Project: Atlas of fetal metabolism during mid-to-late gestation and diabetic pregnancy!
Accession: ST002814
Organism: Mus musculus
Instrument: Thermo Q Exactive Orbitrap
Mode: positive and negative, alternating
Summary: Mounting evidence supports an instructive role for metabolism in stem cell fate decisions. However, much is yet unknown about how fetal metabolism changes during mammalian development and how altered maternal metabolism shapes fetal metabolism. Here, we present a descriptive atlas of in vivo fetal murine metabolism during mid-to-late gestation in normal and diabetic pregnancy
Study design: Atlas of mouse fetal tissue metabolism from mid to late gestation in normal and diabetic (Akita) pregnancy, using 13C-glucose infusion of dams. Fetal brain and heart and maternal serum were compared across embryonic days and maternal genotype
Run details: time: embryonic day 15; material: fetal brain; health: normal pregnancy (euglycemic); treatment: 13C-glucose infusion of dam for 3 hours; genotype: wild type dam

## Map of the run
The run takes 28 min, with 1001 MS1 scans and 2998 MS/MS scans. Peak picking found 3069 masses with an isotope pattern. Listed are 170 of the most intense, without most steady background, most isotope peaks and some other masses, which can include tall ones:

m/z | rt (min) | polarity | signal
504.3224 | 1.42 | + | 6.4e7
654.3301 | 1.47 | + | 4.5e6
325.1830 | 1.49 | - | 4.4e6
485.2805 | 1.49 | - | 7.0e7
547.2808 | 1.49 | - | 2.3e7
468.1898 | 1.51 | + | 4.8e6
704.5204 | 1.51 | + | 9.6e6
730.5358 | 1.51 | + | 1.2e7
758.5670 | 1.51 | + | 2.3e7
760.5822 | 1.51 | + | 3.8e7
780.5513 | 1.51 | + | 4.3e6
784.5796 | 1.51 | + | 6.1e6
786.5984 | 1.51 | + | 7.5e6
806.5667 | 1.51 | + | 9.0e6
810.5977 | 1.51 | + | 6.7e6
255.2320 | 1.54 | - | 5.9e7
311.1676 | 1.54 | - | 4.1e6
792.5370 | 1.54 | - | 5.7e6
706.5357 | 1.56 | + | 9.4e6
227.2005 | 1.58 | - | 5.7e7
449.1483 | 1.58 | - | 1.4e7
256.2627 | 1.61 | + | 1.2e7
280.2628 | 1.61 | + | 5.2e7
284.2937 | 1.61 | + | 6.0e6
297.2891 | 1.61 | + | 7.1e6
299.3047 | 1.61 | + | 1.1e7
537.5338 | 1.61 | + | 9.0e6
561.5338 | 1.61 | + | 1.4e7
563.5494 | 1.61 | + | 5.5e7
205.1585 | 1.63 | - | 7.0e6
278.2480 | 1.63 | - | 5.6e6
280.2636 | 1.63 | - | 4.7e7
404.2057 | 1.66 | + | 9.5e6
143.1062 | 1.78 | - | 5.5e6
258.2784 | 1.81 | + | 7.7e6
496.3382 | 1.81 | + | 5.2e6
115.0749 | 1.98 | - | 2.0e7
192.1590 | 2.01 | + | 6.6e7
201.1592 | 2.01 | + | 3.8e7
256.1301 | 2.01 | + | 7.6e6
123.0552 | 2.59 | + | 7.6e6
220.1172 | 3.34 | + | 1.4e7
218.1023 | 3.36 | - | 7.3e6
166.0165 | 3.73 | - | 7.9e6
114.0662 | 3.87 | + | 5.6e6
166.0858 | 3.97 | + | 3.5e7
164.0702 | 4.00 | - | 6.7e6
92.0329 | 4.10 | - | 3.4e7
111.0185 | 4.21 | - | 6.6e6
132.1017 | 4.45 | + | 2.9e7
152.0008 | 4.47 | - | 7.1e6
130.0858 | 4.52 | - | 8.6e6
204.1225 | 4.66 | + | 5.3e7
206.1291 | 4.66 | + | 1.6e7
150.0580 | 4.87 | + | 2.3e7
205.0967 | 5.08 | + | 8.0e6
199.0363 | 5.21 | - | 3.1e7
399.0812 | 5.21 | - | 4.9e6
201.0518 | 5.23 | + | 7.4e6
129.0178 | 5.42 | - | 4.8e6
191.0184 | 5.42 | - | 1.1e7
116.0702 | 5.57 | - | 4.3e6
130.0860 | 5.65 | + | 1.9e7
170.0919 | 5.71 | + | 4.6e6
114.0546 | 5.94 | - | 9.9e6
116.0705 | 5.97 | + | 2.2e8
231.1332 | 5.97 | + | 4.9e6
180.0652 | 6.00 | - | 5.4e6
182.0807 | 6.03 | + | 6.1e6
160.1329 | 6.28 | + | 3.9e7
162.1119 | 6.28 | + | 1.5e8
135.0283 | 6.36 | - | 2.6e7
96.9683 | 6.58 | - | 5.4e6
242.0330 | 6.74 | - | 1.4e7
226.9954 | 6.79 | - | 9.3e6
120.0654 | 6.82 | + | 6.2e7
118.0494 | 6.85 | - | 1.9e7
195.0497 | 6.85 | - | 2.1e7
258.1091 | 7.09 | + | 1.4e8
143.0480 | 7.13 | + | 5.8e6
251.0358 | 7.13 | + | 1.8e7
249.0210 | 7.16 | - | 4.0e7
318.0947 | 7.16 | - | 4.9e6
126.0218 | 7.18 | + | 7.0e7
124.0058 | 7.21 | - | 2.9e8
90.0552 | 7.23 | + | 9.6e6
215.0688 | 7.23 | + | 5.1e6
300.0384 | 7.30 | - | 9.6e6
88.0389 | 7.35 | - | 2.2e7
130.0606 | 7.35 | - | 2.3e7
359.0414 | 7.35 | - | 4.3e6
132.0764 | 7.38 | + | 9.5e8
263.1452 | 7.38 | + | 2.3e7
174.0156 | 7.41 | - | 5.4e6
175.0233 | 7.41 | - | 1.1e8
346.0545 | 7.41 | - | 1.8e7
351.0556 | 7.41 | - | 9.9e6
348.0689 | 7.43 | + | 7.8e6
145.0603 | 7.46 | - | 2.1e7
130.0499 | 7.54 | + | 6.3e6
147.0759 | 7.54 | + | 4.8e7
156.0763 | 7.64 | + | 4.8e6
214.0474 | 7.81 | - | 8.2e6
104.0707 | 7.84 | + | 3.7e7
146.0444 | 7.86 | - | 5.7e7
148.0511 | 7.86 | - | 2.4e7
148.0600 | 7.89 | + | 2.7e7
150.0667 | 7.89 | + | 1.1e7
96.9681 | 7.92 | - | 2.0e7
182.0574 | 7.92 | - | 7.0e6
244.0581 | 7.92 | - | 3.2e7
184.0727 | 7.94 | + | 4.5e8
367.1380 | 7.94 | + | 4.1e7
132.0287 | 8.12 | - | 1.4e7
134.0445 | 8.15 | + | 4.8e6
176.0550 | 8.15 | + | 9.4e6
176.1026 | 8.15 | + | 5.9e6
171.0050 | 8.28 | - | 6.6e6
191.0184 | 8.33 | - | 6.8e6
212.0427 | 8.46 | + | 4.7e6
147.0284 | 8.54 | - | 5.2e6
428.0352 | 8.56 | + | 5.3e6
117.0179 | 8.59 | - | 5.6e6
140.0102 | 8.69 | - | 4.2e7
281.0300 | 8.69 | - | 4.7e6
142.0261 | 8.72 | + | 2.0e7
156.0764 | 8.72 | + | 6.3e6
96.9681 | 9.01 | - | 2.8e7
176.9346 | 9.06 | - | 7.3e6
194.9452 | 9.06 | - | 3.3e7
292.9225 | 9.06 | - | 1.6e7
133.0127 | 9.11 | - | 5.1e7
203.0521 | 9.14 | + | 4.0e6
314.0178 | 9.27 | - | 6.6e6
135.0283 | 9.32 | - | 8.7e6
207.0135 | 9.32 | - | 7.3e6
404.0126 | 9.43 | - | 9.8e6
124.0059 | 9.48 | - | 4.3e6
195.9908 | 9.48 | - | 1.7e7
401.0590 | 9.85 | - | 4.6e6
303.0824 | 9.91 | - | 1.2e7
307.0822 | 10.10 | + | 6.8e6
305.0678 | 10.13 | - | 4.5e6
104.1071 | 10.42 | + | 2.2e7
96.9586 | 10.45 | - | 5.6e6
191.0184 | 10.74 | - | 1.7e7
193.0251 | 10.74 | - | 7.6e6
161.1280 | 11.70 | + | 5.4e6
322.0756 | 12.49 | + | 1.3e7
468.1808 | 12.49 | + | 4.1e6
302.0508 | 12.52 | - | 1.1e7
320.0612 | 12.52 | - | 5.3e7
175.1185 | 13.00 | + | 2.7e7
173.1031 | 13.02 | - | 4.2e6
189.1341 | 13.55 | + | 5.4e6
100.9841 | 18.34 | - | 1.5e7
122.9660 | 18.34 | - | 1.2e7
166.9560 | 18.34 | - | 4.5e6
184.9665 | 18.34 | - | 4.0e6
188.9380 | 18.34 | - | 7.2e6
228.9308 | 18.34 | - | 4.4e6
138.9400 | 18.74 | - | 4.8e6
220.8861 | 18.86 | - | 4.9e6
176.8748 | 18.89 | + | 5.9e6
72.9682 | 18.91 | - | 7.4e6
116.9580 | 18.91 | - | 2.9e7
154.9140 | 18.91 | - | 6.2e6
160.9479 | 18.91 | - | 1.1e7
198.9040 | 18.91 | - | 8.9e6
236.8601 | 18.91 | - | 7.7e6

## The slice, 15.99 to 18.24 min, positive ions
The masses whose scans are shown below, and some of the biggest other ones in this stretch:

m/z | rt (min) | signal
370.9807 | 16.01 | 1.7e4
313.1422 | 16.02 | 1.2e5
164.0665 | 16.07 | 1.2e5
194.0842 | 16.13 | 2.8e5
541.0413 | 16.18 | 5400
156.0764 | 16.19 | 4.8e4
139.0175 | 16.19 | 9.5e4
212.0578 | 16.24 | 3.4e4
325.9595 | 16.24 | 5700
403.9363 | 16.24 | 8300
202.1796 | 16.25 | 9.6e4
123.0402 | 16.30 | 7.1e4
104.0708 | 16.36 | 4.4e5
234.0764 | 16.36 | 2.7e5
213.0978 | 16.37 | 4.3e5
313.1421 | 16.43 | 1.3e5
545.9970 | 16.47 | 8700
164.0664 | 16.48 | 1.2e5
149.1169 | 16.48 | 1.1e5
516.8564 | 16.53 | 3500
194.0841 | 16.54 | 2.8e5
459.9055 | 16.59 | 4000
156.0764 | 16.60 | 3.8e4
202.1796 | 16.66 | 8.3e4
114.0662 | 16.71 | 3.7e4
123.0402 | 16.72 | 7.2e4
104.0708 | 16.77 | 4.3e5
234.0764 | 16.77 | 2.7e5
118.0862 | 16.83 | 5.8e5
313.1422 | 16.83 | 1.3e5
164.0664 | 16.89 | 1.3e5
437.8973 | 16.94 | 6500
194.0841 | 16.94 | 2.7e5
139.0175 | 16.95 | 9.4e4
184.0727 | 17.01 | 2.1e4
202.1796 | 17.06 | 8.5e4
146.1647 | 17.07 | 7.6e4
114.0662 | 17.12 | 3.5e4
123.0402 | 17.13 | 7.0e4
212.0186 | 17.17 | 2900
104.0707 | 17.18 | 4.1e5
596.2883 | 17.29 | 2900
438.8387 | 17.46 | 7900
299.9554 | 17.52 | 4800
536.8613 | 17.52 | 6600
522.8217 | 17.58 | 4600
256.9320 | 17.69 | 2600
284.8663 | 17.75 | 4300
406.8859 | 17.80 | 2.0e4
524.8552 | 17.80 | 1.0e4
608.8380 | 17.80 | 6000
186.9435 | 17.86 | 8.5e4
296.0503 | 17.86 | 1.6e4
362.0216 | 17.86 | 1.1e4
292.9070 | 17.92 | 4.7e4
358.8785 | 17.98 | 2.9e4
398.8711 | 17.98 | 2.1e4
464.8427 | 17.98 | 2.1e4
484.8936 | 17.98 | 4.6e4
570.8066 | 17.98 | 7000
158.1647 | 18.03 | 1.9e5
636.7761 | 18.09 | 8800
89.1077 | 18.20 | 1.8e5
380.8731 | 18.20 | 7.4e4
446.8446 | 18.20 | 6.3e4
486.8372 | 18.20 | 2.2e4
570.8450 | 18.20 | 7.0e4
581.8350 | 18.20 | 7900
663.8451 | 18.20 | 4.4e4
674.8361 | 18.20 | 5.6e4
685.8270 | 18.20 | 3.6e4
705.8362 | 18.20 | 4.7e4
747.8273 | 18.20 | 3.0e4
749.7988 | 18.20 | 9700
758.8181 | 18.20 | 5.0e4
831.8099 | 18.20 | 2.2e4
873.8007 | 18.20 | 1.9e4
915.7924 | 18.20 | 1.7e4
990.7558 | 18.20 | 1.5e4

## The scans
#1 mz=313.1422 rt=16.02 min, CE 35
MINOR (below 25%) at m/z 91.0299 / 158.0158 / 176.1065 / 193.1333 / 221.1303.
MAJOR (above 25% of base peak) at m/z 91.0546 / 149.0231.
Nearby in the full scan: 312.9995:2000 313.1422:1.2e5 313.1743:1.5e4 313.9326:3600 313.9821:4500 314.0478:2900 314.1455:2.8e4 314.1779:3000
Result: Likely Benzyl butyl phthalate, CCCCOC(=O)c1ccccc1C(=O)OCc1ccccc1 or a close isomer (C19H20O4, [M+H]+). Confidence 0.86.
Annotated peaks:
- m/z 91.0546 C7H7+
- m/z 149.0231 C8H5O3+

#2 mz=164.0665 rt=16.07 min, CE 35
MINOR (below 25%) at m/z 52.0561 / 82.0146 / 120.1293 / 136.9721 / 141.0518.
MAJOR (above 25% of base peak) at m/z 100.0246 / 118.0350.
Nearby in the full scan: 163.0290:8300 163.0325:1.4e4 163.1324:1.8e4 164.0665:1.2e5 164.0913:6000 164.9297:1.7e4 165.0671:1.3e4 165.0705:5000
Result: Probably not a sample metabolite as such: magnesium adduct ion, MgC6H10N3O+. Confidence 0.56.

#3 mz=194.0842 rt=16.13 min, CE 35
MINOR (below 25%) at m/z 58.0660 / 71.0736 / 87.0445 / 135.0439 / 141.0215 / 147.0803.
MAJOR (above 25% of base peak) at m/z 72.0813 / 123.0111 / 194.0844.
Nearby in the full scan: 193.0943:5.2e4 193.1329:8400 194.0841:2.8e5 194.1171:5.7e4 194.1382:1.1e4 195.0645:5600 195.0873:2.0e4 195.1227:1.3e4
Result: Best ion formula, uncertain: C7H16NO3S+. Confidence 0.77.
Annotated peaks:
- m/z 72.0813 C4H10N+
- m/z 87.0445 C4H7O2+
- m/z 123.0111 C3H7O3S+ loss of C4H9N
- m/z 194.0844 C7H16NO3S+ (precursor)

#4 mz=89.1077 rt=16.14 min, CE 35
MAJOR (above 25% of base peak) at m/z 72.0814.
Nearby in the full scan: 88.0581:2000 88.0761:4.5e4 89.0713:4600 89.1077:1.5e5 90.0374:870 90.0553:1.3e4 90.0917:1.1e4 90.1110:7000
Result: Likely Putrescine, NCCCCN (C4H12N2, [M+H]+). Confidence 0.90. Likely class: Organonitrogen compounds.
Annotated peaks:
- m/z 72.0814 C4H10N+ loss of NH3
Chance of each structure for C4H12N2 [M+H]+:
- Putrescine, NCCCCN (90%)
- none of these (10%)

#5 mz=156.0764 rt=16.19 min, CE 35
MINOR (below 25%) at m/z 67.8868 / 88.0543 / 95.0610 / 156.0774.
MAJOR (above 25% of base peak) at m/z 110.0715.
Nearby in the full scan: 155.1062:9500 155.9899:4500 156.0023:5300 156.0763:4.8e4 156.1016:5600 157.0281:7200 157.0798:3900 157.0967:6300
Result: Likely formula C6H9N3O2 ([M+H]+, ion C6H10N3O2+). Confidence 0.72.
Annotated peaks:
- m/z 95.0610 C5H7N2+ loss of CH3NO2
- m/z 110.0715 C5H8N3+ loss of CH2O2
- m/z 156.0774 C6H10N3O2+ (precursor)
Chance of each structure for C6H9N3O2 [M+H]+:
- histidine, NC(Cc1c[nH]cn1)C(=O)O (38%)
- 3-Imidazolyl-alanine, NC(Cc1ncc[nH]1)C(=O)O (7%)
- Cc1ncc(N)n1CC(=O)O (in silico) (4%)
- none of these (51%)

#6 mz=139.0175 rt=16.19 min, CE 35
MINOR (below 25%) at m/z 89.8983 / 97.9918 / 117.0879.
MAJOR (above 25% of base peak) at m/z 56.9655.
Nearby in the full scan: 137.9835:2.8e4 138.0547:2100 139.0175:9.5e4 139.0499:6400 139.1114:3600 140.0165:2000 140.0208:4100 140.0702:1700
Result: Reads as inorganic or metal-containing ion. Confidence 0.65.

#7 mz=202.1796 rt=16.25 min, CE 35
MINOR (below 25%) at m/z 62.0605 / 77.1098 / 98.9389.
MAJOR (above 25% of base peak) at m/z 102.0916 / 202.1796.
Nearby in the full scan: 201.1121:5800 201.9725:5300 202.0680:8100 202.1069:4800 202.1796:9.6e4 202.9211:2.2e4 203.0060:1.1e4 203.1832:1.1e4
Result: [M+H]+ of C11H23NO2; best candidate, uncertain: 4-Hydroxy-1-(2-hydroxyethyl)-2,2,6,6-tetramethylpiperidine, CC1(C)CC(O)CC(C)(C)N1CCO. Confidence 0.65.
Annotated peaks:
- m/z 62.0605 C2H8NO+
- m/z 102.0916 C5H12NO+
- m/z 202.1796 C11H24NO2+ (precursor)
Chance of each structure for C11H23NO2 [M+H]+:
- 4-Hydroxy-1-(2-hydroxyethyl)-2,2,6,6-tetramethylpiperidine, CC1(C)CC(O)CC(C)(C)N1CCO (65%)
- none of these (35%)

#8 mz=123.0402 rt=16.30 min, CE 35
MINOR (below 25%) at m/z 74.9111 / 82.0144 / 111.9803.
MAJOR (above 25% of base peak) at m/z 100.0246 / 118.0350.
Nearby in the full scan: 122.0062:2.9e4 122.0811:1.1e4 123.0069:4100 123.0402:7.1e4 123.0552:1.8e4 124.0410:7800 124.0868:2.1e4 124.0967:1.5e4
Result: Probably not a sample metabolite as such: magnesium adduct ion, MgC4H7N2O+. Confidence 0.90.

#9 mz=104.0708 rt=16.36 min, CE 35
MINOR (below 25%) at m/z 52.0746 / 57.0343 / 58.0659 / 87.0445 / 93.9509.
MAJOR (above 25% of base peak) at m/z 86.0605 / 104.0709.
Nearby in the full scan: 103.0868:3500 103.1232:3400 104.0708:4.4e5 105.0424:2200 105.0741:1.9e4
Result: [M+H]+ of C4H9NO2; best candidate, uncertain: 3-aminoisobutanoic acid, CC(CN)C(=O)O. Confidence 0.62.
Annotated peaks:
- m/z 57.0343 C3H5O+ loss of CH5NO
- m/z 58.0659 C3H8N+ loss of CH2O2
- m/z 86.0605 C4H8NO+ loss of H2O
- m/z 87.0445 C4H7O2+ loss of NH3
- m/z 104.0709 C4H10NO2+ (precursor)
Chance of each structure for C4H9NO2 [M+H]+:
- 3-aminoisobutanoic acid, CC(CN)C(=O)O (62%)
- none of these (38%)

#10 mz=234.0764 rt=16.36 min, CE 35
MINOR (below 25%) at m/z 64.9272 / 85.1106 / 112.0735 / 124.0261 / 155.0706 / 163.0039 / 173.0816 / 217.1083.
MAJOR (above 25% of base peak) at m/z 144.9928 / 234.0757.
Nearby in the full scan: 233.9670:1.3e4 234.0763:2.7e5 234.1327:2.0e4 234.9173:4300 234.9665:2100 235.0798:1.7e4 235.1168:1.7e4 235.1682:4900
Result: [M+Na]+ of C7H17NO4S; best candidate, uncertain: C[N+](C)(CCO)CCCS(=O)(=O)[O-]. Confidence 0.59.
Annotated peaks:
- m/z 112.0735 C4H11NNaO+
- m/z 144.9928 C3H6NaO3S+ loss of C4H11NO
- m/z 163.0039 C3H8NaO4S+ loss of C4H9N
- m/z 234.0757 C7H17NNaO4S+ (precursor)
Chance of each structure for C7H17NO4S [M+Na]+:
- C[N+](C)(CCO)CCCS(=O)(=O)[O-] (59%)
- none of these (41%)

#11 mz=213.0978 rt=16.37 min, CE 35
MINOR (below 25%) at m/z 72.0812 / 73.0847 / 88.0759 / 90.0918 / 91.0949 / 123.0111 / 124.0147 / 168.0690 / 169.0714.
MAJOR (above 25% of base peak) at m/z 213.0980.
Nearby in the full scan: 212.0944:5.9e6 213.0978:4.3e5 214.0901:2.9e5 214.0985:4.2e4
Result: The ion is C7H18NO4S+. Confidence 0.98. Likely class: Organic sulfonic acids and derivatives. What was isolated is the M+1 isotope of that ion.

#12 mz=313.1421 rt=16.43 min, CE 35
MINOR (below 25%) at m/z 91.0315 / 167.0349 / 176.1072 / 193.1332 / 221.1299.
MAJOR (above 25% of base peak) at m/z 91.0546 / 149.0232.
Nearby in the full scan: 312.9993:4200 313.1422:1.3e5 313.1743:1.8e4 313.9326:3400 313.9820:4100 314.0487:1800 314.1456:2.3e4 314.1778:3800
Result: Likely Benzyl butyl phthalate, CCCCOC(=O)c1ccccc1C(=O)OCc1ccccc1 or a close isomer (C19H20O4, [M+H]+). Confidence 0.86.
Annotated peaks:
- m/z 91.0546 C7H7+
- m/z 149.0232 C8H5O3+

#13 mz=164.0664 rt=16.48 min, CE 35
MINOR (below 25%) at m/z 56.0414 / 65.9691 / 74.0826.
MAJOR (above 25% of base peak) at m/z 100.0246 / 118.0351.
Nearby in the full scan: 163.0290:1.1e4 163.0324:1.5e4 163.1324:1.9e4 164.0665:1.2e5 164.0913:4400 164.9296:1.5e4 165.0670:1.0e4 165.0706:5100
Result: Probably not a sample metabolite as such: magnesium adduct ion, MgC6H10N3O+. A better scan would help confirm this. Confidence 0.86.

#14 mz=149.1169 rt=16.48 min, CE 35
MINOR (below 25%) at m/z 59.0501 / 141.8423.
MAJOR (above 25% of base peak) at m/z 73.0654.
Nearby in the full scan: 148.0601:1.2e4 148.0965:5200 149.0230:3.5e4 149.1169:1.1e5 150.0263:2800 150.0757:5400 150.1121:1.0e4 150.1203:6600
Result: Likely formula C7H16O3 ([M+H]+, ion C7H17O3+). Confidence 0.73.
Annotated peaks:
- m/z 73.0654 C4H9O+ loss of C3H8O2
Chance of each structure for C7H16O3 [M+H]+:
- 1-(1-methoxypropan-2-yloxy)propan-2-ol, COCC(C)OCC(C)O (11%)
- none of these (89%)

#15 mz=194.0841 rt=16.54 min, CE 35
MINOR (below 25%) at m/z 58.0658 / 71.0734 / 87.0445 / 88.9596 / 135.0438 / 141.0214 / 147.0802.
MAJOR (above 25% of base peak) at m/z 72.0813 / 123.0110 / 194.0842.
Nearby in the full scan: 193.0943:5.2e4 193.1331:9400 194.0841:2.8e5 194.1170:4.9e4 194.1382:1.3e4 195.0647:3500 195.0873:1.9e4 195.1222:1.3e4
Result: Best ion formula, uncertain: C7H16NO3S+. Confidence 0.77.
Annotated peaks:
- m/z 72.0813 C4H10N+
- m/z 87.0445 C4H7O2+
- m/z 123.0110 C3H7O3S+ loss of C4H9N
- m/z 194.0842 C7H16NO3S+ (precursor)

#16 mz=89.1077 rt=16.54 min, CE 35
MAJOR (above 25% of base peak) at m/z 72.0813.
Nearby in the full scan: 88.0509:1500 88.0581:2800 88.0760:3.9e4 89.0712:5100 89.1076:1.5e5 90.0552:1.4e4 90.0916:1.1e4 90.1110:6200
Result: Likely Putrescine, NCCCCN (C4H12N2, [M+H]+). Confidence 0.90.
Annotated peaks:
- m/z 72.0813 C4H10N+ loss of NH3
Chance of each structure for C4H12N2 [M+H]+:
- Putrescine, NCCCCN (90%)
- none of these (10%)

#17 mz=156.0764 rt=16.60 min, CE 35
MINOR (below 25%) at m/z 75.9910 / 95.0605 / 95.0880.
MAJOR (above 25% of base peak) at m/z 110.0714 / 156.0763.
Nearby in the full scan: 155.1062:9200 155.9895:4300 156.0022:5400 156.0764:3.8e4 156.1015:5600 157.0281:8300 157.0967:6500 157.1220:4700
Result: Likely formula C6H9N3O2 ([M+H]+, ion C6H10N3O2+). Confidence 0.77.
Annotated peaks:
- m/z 95.0605 C5H7N2+ loss of CH3NO2
- m/z 110.0714 C5H8N3+ loss of CH2O2
- m/z 156.0763 C6H10N3O2+ (precursor)
Chance of each structure for C6H9N3O2 [M+H]+:
- histidine, NC(Cc1c[nH]cn1)C(=O)O (38%)
- 3-Imidazolyl-alanine, NC(Cc1ncc[nH]1)C(=O)O (7%)
- Cc1ncc(N)n1CC(=O)O (in silico) (5%)
- none of these (50%)

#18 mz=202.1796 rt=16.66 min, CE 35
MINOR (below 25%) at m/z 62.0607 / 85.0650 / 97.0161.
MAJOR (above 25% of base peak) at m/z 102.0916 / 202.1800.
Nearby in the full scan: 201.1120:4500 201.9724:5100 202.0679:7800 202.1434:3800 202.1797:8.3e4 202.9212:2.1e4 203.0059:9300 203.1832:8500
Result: Likely 4-Hydroxy-1-(2-hydroxyethyl)-2,2,6,6-tetramethylpiperidine, CC1(C)CC(O)CC(C)(C)N1CCO (C11H23NO2, [M+H]+). Confidence 0.78. Likely class: Piperidines.
Annotated peaks:
- m/z 62.0607 C2H8NO+
- m/z 85.0650 C5H9O+
- m/z 102.0916 C5H12NO+
- m/z 202.1800 C11H24NO2+ (precursor)
Chance of each structure for C11H23NO2 [M+H]+:
- 4-Hydroxy-1-(2-hydroxyethyl)-2,2,6,6-tetramethylpiperidine, CC1(C)CC(O)CC(C)(C)N1CCO (78%)
- 1-(2-hydroxyethyl)-2,2,5,6-tetramethylpiperidin-4-ol, CC1C(O)CC(C)(C)N(CCO)C1C (4%)
- 1-(2-hydroxyethyl)-2,2,5,5-tetramethylpiperidin-4-ol, CC1(C)CN(CCO)C(C)(C)CC1O (4%)
- none of these (14%)

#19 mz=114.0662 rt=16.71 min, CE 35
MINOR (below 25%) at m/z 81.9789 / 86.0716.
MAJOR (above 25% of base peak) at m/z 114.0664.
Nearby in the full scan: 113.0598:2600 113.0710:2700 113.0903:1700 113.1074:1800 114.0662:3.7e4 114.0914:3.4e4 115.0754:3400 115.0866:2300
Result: Best ion formula, uncertain: C4H8N3O+. This ion alone may not settle the call. Confidence 0.82. The spectrum may be mixed.
Annotated peaks:
- m/z 86.0716 C3H8N3+ loss of CO
- m/z 114.0664 C4H8N3O+ (precursor)

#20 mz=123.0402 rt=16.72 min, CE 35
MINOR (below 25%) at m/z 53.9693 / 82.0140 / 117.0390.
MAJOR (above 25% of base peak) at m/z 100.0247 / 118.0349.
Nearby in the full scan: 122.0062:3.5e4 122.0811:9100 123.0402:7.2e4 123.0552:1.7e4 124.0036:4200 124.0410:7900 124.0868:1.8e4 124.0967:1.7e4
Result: Probably not a sample metabolite as such: magnesium adduct ion, MgC4H7N2O+. A better scan would help confirm this. Confidence 0.88.

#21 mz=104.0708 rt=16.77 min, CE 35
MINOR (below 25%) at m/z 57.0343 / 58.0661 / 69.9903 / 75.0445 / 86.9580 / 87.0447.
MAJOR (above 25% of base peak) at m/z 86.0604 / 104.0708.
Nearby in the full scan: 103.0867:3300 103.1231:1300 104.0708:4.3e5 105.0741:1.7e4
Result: [M+H]+ of C4H9NO2; best candidate, uncertain: 3-aminoisobutanoic acid, CC(CN)C(=O)O. Confidence 0.62.
Annotated peaks:
- m/z 57.0343 C3H5O+ loss of CH5NO
- m/z 58.0661 C3H8N+ loss of CH2O2
- m/z 75.0445 C3H7O2+ loss of CH3N
- m/z 86.0604 C4H8NO+ loss of H2O
- m/z 87.0447 C4H7O2+ loss of NH3
- m/z 104.0708 C4H10NO2+ (precursor)
Chance of each structure for C4H9NO2 [M+H]+:
- 3-aminoisobutanoic acid, CC(CN)C(=O)O (62%)
- none of these (38%)

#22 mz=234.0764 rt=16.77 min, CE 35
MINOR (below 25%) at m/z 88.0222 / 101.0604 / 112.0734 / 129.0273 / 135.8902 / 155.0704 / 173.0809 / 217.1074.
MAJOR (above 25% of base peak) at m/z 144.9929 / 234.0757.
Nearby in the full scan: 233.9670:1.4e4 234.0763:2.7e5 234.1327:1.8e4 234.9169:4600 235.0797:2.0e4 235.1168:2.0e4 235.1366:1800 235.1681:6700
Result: [M+Na]+ of C7H17NO4S; best candidate, uncertain: C[N+](C)(CCO)CCCS(=O)(=O)[O-]. Confidence 0.59. Likely class: Organic sulfonic acids and derivatives.
Annotated peaks:
- m/z 112.0734 C4H11NNaO+
- m/z 144.9929 C3H6NaO3S+ loss of C4H11NO
- m/z 234.0757 C7H17NNaO4S+ (precursor)
Chance of each structure for C7H17NO4S [M+Na]+:
- C[N+](C)(CCO)CCCS(=O)(=O)[O-] (59%)
- none of these (41%)

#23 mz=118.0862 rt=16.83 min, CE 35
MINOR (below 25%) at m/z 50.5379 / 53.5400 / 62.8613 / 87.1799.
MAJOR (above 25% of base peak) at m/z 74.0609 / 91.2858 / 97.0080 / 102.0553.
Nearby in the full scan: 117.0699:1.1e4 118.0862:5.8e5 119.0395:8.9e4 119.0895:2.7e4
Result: The ion is C5H12NO2+. Much of the strong signal is not assigned to this ion.

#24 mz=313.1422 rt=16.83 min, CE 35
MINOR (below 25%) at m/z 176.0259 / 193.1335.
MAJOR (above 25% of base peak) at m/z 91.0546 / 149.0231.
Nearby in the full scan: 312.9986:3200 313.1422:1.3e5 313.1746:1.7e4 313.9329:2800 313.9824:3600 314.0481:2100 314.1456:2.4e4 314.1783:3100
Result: Likely Benzyl butyl phthalate, CCCCOC(=O)c1ccccc1C(=O)OCc1ccccc1 or a close isomer (C19H20O4, [M+H]+). Confidence 0.86.
Annotated peaks:
- m/z 91.0546 C7H7+
- m/z 149.0231 C8H5O3+

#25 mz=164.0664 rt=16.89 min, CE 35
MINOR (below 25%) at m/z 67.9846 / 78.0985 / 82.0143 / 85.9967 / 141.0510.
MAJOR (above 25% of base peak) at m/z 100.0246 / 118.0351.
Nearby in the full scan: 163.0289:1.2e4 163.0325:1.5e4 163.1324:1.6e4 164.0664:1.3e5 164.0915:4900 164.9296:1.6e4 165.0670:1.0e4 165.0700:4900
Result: Probably not a sample metabolite as such: magnesium adduct ion, MgC6H10N3O+. Confidence 0.56.

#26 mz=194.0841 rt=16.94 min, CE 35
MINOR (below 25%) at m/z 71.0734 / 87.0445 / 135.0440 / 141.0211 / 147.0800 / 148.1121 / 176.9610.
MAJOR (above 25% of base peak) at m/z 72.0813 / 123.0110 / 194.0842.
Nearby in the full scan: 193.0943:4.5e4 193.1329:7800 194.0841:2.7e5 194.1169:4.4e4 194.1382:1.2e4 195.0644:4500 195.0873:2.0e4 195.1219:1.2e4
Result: Best ion formula, uncertain: C7H16NO3S+. Confidence 0.77.
Annotated peaks:
- m/z 72.0813 C4H10N+
- m/z 87.0445 C4H7O2+
- m/z 123.0110 C3H7O3S+ loss of C4H9N
- m/z 194.0842 C7H16NO3S+ (precursor)

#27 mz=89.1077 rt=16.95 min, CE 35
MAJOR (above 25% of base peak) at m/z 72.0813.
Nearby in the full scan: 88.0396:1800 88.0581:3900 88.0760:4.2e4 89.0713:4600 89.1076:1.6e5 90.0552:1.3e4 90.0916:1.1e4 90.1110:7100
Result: Likely Putrescine, NCCCCN (C4H12N2, [M+H]+). Confidence 0.90.
Annotated peaks:
- m/z 72.0813 C4H10N+ loss of NH3
Chance of each structure for C4H12N2 [M+H]+:
- Putrescine, NCCCCN (90%)
- none of these (10%)

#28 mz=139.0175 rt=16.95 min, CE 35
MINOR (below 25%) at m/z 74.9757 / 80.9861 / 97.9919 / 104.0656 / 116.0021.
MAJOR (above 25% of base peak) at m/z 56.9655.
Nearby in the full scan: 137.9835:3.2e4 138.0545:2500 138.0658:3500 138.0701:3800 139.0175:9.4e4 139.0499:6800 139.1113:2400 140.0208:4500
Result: Reads as inorganic or metal-containing ion. A better scan would help confirm this. Confidence 0.78.

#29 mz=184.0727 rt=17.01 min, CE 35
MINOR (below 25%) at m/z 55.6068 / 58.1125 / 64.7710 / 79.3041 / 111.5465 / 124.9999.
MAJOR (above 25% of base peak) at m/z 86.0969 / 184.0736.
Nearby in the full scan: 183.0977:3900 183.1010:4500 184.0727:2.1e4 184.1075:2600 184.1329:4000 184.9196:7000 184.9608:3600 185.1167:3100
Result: The ion is C5H15NO4P+. Confidence 0.95.
Annotated peaks:
- m/z 86.0969 C5H12N+ loss of H3PO4
- m/z 124.9999 C2H6O4P+ loss of C3H9N
- m/z 184.0736 C5H15NO4P+ (precursor)

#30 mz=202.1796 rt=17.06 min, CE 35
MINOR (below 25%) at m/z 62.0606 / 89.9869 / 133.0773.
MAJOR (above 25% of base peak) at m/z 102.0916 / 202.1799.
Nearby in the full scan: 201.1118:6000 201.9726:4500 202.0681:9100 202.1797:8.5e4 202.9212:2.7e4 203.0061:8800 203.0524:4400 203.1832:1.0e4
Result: Likely 4-Hydroxy-1-(2-hydroxyethyl)-2,2,6,6-tetramethylpiperidine, CC1(C)CC(O)CC(C)(C)N1CCO (C11H23NO2, [M+H]+). Confidence 0.77.
Annotated peaks:
- m/z 62.0606 C2H8NO+
- m/z 102.0916 C5H12NO+
- m/z 202.1799 C11H24NO2+ (precursor)
Chance of each structure for C11H23NO2 [M+H]+:
- 4-Hydroxy-1-(2-hydroxyethyl)-2,2,6,6-tetramethylpiperidine, CC1(C)CC(O)CC(C)(C)N1CCO (77%)
- none of these (23%)

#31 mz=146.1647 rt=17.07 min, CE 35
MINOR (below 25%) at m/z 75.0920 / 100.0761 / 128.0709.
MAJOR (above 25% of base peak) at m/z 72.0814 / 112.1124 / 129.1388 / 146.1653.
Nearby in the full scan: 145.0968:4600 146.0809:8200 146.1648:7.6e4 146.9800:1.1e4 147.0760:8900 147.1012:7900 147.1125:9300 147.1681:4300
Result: [M+H]+ of C7H19N3; best candidate, uncertain: spermidine, NCCCCNCCCN. Confidence 0.60. Likely class: Organonitrogen compounds.
Annotated peaks:
- m/z 72.0814 C4H10N+ loss of C3H10N2
- m/z 75.0920 C3H11N2+ loss of C4H9N
- m/z 129.1388 C7H17N2+ loss of NH3
- m/z 146.1653 C7H20N3+ (precursor)
Chance of each structure for C7H19N3 [M+H]+:
- spermidine, NCCCCNCCCN (60%)
- none of these (40%)

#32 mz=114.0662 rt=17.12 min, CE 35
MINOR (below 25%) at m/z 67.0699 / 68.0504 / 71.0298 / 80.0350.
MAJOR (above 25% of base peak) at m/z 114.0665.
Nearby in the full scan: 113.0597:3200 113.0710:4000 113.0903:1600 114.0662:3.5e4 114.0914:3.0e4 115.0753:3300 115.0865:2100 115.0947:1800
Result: Best ion formula, uncertain: C4H8N3O+. A better scan would help confirm this. The spectrum may be mixed.

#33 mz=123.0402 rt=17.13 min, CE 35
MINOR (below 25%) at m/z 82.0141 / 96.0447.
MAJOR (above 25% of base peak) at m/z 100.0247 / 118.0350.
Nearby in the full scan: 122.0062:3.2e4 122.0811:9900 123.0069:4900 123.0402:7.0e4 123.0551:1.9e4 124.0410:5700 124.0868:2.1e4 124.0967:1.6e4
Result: Probably not a sample metabolite as such: magnesium adduct ion, MgC4H7N2O+. Confidence 0.90.

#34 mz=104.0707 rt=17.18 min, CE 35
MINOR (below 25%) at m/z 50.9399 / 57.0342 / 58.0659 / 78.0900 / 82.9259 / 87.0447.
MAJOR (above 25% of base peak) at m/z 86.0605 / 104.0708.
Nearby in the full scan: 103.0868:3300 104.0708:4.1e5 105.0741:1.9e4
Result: [M+H]+ of C4H9NO2; best candidate, uncertain: 3-aminoisobutanoic acid, CC(CN)C(=O)O. Confidence 0.62.
Annotated peaks:
- m/z 57.0342 C3H5O+ loss of CH5NO
- m/z 58.0659 C3H8N+ loss of CH2O2
- m/z 86.0605 C4H8NO+ loss of H2O
- m/z 87.0447 C4H7O2+ loss of NH3
- m/z 104.0708 C4H10NO2+ (precursor)
Chance of each structure for C4H9NO2 [M+H]+:
- 3-aminoisobutanoic acid, CC(CN)C(=O)O (62%)
- none of these (38%)

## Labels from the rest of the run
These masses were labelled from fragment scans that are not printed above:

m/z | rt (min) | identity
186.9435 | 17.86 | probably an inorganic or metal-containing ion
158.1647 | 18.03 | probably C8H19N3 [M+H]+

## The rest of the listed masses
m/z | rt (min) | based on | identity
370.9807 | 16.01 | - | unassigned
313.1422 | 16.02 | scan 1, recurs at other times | likely Benzyl butyl phthalate or an isomer, C19H20O4 [M+H]+, usually a lab contaminant (perhaps background, or a peak's tail)
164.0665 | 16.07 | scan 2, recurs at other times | probably a magnesium adduct ion (perhaps background, or a peak's tail)
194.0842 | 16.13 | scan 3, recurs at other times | tentatively C7H16NO3S+ (perhaps background, or a peak's tail)
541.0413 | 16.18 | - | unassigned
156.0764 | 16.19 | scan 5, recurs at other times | probably C6H9N3O2 [M+H]+ (perhaps background, or a peak's tail)
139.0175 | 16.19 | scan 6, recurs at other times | probably an inorganic or metal-containing ion (perhaps background, or a peak's tail)
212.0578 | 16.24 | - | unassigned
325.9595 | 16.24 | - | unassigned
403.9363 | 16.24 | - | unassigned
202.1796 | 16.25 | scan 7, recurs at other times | tentatively 4-Hydroxy-1-(2-hydroxyethyl)-2,2,6,6-tetramethylpiperidine, C11H23NO2 [M+H]+, usually a lab contaminant (perhaps background, or a peak's tail)
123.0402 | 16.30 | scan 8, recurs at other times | probably a magnesium adduct ion (perhaps background, or a peak's tail)
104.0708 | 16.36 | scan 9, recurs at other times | tentatively 3-aminoisobutanoic acid, C4H9NO2 [M+H]+ (perhaps background, or a peak's tail)
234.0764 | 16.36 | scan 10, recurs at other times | tentatively C[N+](C)(CCO)CCCS(=O)(=O)[O-], C7H17NO4S [M+Na]+, usually a lab contaminant (perhaps background, or a peak's tail)
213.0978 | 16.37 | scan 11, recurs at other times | perhaps an isotope peak of C7H18NO4S+ (perhaps background, or a peak's tail)
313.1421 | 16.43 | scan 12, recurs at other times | likely Benzyl butyl phthalate or an isomer, C19H20O4 [M+H]+, usually a lab contaminant (perhaps background, or a peak's tail)
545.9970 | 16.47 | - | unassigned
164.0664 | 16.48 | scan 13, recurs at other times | probably a magnesium adduct ion (perhaps background, or a peak's tail)
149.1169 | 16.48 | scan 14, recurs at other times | probably C7H16O3 [M+H]+ (perhaps background, or a peak's tail)
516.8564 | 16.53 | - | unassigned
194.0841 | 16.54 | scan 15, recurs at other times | tentatively C7H16NO3S+ (perhaps background, or a peak's tail)
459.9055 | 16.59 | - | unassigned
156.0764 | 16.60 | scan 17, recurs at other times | probably C6H9N3O2 [M+H]+ (perhaps background, or a peak's tail)
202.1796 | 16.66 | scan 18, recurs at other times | likely 4-Hydroxy-1-(2-hydroxyethyl)-2,2,6,6-tetramethylpiperidine, C11H23NO2 [M+H]+, usually a lab contaminant (perhaps background, or a peak's tail)
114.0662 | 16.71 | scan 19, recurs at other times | tentatively C4H8N3O+ (the spectrum may be mixed) (perhaps background, or a peak's tail)
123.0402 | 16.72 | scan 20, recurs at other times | probably a magnesium adduct ion (perhaps background, or a peak's tail)
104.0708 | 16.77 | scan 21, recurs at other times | tentatively 3-aminoisobutanoic acid, C4H9NO2 [M+H]+ (perhaps background, or a peak's tail)
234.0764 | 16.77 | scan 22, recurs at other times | tentatively C[N+](C)(CCO)CCCS(=O)(=O)[O-], C7H17NO4S [M+Na]+, usually a lab contaminant (perhaps background, or a peak's tail)
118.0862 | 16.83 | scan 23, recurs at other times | probably C5H12NO2+ (the spectrum may be mixed) (perhaps background, or a peak's tail)
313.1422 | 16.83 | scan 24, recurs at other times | likely Benzyl butyl phthalate or an isomer, C19H20O4 [M+H]+, usually a lab contaminant (perhaps background, or a peak's tail)
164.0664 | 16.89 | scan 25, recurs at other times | probably a magnesium adduct ion (perhaps background, or a peak's tail)
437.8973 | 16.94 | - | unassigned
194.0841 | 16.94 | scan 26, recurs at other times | tentatively C7H16NO3S+ (perhaps background, or a peak's tail)
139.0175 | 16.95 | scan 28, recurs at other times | probably an inorganic or metal-containing ion (perhaps background, or a peak's tail)
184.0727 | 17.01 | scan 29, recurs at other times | C5H15NO4P+ (perhaps background, or a peak's tail)
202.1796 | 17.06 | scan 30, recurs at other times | likely 4-Hydroxy-1-(2-hydroxyethyl)-2,2,6,6-tetramethylpiperidine, C11H23NO2 [M+H]+, usually a lab contaminant (perhaps background, or a peak's tail)
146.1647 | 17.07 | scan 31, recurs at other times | tentatively spermidine, C7H19N3 [M+H]+ (perhaps background, or a peak's tail)
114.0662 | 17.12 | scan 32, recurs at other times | tentatively C4H8N3O+ (the spectrum may be mixed) (perhaps background, or a peak's tail)
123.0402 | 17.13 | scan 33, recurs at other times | probably a magnesium adduct ion (perhaps background, or a peak's tail)
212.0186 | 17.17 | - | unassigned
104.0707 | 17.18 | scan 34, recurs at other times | tentatively 3-aminoisobutanoic acid, C4H9NO2 [M+H]+ (perhaps background, or a peak's tail)
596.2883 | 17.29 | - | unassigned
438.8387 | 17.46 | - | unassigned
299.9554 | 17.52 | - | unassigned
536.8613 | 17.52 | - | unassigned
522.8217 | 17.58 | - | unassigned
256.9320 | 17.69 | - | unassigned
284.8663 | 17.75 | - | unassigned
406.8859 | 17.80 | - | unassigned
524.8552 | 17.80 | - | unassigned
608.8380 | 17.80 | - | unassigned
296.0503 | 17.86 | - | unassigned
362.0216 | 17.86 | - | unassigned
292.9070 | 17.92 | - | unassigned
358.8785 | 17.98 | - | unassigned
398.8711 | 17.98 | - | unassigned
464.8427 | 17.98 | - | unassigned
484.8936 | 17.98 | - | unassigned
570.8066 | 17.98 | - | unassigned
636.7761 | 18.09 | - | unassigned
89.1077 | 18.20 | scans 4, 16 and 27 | likely Putrescine, C4H12N2 [M+H]+
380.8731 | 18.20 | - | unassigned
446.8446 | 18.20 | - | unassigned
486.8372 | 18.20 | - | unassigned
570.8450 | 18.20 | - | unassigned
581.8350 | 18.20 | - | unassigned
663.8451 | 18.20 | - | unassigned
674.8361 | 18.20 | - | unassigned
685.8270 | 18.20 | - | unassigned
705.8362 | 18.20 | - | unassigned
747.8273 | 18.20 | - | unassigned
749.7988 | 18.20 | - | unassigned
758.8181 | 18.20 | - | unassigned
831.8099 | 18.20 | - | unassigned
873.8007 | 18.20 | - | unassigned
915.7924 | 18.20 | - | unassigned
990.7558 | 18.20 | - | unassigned